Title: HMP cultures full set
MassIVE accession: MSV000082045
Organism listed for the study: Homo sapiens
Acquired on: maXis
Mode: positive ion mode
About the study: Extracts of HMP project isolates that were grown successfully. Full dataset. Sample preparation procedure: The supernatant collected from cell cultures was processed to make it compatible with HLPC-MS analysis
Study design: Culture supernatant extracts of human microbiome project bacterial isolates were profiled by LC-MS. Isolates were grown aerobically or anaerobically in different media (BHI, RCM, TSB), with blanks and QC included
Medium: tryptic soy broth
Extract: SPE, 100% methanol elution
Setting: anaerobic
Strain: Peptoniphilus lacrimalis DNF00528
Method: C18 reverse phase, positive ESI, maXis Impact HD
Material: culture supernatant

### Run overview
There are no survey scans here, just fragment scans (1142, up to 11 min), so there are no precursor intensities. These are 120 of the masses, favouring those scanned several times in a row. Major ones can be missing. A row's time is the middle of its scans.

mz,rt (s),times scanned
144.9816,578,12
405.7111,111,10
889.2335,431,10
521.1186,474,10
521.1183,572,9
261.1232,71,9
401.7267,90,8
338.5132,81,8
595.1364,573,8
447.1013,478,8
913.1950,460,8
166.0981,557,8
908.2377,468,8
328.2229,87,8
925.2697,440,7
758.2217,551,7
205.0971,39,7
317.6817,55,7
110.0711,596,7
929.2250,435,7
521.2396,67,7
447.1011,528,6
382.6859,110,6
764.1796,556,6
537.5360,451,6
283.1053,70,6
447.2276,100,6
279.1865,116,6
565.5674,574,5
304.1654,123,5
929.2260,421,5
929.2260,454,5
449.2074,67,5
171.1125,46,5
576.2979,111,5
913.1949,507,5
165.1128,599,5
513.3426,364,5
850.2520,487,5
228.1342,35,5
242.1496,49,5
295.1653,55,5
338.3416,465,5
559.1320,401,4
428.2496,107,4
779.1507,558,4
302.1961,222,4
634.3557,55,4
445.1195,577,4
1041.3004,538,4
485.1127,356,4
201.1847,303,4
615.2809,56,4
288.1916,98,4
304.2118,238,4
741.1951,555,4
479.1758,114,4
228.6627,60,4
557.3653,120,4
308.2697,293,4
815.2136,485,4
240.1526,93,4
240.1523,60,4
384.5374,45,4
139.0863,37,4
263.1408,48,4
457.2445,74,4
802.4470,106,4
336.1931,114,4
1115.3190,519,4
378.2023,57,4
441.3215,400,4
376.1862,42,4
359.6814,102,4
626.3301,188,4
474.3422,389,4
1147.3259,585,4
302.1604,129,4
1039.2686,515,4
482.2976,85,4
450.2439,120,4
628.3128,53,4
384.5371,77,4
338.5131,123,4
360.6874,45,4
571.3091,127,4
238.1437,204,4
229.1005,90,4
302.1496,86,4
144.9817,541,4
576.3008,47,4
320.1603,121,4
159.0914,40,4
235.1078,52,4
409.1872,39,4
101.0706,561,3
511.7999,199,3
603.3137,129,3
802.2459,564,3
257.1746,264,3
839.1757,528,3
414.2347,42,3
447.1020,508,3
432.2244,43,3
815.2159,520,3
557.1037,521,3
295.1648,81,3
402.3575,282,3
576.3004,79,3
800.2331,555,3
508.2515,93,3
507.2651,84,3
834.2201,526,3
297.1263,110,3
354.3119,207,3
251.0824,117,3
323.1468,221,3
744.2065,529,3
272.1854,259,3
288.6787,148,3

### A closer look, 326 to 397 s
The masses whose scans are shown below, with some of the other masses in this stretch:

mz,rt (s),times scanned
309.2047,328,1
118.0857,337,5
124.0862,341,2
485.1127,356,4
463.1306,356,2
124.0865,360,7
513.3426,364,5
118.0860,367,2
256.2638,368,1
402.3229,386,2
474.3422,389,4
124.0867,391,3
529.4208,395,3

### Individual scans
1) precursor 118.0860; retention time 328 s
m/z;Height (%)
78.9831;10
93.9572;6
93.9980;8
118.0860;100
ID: Ion formula C5H12NO2+; adduct and structure open.

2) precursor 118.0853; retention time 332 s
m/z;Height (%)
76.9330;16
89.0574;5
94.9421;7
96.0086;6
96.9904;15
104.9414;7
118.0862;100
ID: Tentative composition C5H12NO2+. A better scan would help confirm this.

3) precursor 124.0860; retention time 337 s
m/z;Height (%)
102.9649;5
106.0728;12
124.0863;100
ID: Tentative composition C6H10N3+. A better scan would help confirm this.

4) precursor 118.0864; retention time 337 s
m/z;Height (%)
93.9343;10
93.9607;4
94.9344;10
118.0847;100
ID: Ion formula C5H12NO2+; adduct and structure open.

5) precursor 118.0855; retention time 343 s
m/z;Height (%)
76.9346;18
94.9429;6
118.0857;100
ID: Ion formula C5H12NO2+; adduct and structure open. A better scan would help confirm this.

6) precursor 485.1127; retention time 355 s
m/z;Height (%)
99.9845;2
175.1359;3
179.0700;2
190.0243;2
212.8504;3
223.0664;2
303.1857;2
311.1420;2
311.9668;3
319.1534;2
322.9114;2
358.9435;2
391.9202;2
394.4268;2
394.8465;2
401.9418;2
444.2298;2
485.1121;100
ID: Tentative composition C23H21F3N2NaO3S+. This ion alone may not settle the call.

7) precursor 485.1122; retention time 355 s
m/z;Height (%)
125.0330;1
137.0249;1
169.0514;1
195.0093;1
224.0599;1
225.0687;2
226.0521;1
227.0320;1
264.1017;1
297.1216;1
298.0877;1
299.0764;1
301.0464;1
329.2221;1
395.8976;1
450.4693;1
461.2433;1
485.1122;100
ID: Tentative composition C23H21F3N2NaO3S+. This ion alone may not settle the call. Confidence 0.66.
Assigned peaks:
- 226.0521 = C10H12NO3S+
- 485.1122 = C23H21F3N2NaO3S+ (precursor)

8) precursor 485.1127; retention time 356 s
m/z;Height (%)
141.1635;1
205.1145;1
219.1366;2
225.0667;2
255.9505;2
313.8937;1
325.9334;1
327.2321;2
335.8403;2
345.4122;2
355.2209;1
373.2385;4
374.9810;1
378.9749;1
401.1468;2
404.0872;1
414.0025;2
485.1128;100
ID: Ion formula C23H21F3N2NaO3S+; adduct and structure open. This ion alone may not settle the call.

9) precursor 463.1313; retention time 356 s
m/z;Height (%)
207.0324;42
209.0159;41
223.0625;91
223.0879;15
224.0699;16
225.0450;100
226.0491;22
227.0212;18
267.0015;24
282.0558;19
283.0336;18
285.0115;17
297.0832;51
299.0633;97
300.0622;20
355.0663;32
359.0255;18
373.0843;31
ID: Reads as siloxane background ion. Confidence 0.84.

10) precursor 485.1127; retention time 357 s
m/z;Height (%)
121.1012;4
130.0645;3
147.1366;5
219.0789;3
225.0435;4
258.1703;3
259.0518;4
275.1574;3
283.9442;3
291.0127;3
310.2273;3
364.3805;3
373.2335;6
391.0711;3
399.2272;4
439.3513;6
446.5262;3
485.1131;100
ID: Tentative composition C23H21F3N2NaO3S+. This ion alone may not settle the call.

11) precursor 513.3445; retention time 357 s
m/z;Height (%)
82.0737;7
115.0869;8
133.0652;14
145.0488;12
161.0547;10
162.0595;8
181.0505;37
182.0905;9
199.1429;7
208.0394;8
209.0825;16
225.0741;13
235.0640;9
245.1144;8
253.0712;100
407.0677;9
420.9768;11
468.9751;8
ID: Likely formula C28H48O8 ([M+H]+, ion C28H49O8+). A better scan would help confirm this. Confidence 0.71.
Assigned peaks:
- 133.0652 = C9H9O+
- 145.0488 = C6H9O4+
- 225.0741 = C11H13O5+
- 253.0712 = C12H13O6+

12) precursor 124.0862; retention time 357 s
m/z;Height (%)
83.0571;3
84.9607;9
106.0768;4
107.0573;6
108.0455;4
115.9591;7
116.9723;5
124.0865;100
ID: Ion formula C6H10N3+; adduct and structure open. A better scan would help confirm this.

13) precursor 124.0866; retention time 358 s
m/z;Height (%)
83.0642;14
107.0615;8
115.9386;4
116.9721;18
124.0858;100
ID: Likely formula C6H9N3 ([M+H]+, ion C6H10N3+).

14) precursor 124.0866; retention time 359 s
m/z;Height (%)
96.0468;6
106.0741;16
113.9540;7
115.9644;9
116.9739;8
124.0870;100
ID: Tentative composition C6H10N3+.

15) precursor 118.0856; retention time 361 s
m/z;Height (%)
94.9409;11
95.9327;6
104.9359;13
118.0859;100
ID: Tentative composition C5H12NO2+.

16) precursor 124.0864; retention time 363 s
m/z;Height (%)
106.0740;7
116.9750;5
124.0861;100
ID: Ion formula C6H10N3+; adduct and structure open. A better scan would help confirm this.

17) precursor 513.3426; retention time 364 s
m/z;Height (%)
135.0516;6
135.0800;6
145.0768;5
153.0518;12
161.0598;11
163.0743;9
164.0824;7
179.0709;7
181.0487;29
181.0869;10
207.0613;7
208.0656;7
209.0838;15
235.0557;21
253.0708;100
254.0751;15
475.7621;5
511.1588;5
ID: Likely formula C28H48O8 ([M+H]+, ion C28H49O8+). A better scan would help confirm this. Confidence 0.80.
Assigned peaks:
- 135.0800 = C9H11O+
- 161.0598 = C10H9O2+
- 163.0743 = C10H11O2+
- 179.0709 = C10H11O3+
- 181.0487 = C9H9O4+
- 253.0708 = C12H13O6+

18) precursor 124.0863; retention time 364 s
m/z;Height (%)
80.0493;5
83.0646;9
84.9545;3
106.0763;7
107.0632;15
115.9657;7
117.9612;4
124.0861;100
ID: Likely formula C6H9N3 ([M+H]+, ion C6H10N3+).

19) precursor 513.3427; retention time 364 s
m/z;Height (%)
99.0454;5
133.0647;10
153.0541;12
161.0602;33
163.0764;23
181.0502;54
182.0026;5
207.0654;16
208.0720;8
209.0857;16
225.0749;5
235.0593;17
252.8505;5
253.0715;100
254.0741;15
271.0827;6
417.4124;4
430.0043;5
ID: Likely formula C28H48O8 ([M+H]+, ion C28H49O8+). Confidence 0.81.
Assigned peaks:
- 133.0647 = C9H9O+
- 153.0541 = C8H9O3+
- 161.0602 = C10H9O2+
- 181.0502 = C9H9O4+
- 207.0654 = C11H11O4+
- 225.0749 = C11H13O5+
- 235.0593 = C12H11O5+
- 253.0715 = C12H13O6+

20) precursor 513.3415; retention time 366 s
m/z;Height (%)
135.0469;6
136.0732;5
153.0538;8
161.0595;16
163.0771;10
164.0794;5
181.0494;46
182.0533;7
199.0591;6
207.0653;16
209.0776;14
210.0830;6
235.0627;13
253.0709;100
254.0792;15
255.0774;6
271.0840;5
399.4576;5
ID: Likely formula C28H48O8 ([M+H]+, ion C28H49O8+). A better scan would help confirm this. Confidence 0.80.
Assigned peaks:
- 153.0538 = C8H9O3+
- 161.0595 = C10H9O2+
- 181.0494 = C9H9O4+
- 199.0591 = C9H11O5+
- 207.0653 = C11H11O4+
- 253.0709 = C12H13O6+
- 254.0792 = C12H14O6+•

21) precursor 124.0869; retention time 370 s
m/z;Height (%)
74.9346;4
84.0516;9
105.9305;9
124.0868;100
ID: Likely formula C6H9N3 ([M+H]+, ion C6H10N3+).

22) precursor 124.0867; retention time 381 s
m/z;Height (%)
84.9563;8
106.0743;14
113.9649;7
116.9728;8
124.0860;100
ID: Likely formula C6H9N3 ([M+H]+, ion C6H10N3+).

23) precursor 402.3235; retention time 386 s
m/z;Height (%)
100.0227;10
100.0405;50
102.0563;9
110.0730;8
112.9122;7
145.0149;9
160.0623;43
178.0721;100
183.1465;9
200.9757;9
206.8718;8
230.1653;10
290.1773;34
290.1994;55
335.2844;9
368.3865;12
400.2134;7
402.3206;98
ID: Tentative composition C22H44NO5+. A better scan would help confirm this.

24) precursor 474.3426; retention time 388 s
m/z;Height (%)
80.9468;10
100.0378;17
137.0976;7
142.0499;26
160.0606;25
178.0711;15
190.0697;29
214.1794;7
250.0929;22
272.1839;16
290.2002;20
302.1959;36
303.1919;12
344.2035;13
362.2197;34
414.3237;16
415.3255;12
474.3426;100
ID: Likely formula C25H47NO7 ([M+H]+, ion C25H48NO7+). A better scan would help confirm this. Confidence 0.76.
Assigned peaks:
- 100.0378 = C4H6NO2+
- 142.0499 = C6H8NO3+
- 160.0606 = C6H10NO4+
- 178.0711 = C6H12NO5+
- 190.0697 = C7H12NO5+
- 214.1794 = C12H24NO2+
- 250.0929 = C9H16NO7+
- 272.1839 = C14H26NO4+
- 302.1959 = C15H28NO5+
- 344.2035 = C17H30NO6+
- 474.3426 = C25H48NO7+ (precursor)

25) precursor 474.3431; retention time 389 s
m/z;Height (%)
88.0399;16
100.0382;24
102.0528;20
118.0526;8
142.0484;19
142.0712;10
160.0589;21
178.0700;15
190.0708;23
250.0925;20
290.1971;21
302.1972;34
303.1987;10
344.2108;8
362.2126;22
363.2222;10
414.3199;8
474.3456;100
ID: Precursor loses C2H4O2 to 414.3199. Low-mass fragments fit 88.0399 C3H6NO2+.

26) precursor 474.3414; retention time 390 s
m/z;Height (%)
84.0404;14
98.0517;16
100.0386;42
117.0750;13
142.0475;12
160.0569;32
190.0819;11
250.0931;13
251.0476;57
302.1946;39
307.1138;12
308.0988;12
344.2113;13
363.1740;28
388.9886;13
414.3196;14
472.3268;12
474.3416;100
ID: Tentative composition C25H48NO7+. A better scan would help confirm this.

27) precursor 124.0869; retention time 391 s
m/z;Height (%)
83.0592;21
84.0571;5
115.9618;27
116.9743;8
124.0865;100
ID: Ion formula C6H10N3+; adduct and structure open. A better scan would help confirm this.

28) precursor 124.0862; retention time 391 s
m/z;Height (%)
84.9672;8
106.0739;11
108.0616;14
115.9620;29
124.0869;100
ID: Tentative composition C6H10N3+.

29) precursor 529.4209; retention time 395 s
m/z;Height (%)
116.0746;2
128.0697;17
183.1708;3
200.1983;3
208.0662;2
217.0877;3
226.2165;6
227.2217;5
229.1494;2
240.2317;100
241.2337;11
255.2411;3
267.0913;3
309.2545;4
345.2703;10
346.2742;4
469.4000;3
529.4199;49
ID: Tentative composition C29H57N2O6+. Confidence 0.53.
Assigned peaks:
- 128.0697 = C6H10NO2+
- 226.2165 = C14H28NO+
- 240.2317 = C15H30NO+
- 529.4199 = C29H57N2O6+ (precursor)

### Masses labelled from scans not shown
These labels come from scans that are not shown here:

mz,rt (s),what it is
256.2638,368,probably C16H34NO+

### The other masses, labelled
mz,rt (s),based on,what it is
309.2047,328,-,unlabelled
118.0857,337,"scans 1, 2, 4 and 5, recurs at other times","probably C5H12NO2+ (perhaps background, or a peak's tail)"
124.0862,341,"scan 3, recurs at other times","tentatively C6H10N3+ (perhaps background, or a peak's tail)"
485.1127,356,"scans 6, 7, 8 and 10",tentatively C23H21F3N2NaO3S+
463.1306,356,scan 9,probably a siloxane background ion
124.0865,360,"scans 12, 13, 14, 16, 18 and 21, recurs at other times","probably C6H9N3 [M+H]+ (perhaps background, or a peak's tail)"
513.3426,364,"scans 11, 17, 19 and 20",probably C28H48O8 [M+H]+
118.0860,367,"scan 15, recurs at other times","tentatively C5H12NO2+ (perhaps background, or a peak's tail)"
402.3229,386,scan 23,tentatively C22H44NO5+
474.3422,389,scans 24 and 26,probably C25H47NO7 [M+H]+
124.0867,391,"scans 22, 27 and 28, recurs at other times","probably C6H9N3 [M+H]+ (perhaps background, or a peak's tail)"
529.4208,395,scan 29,tentatively C29H57N2O6+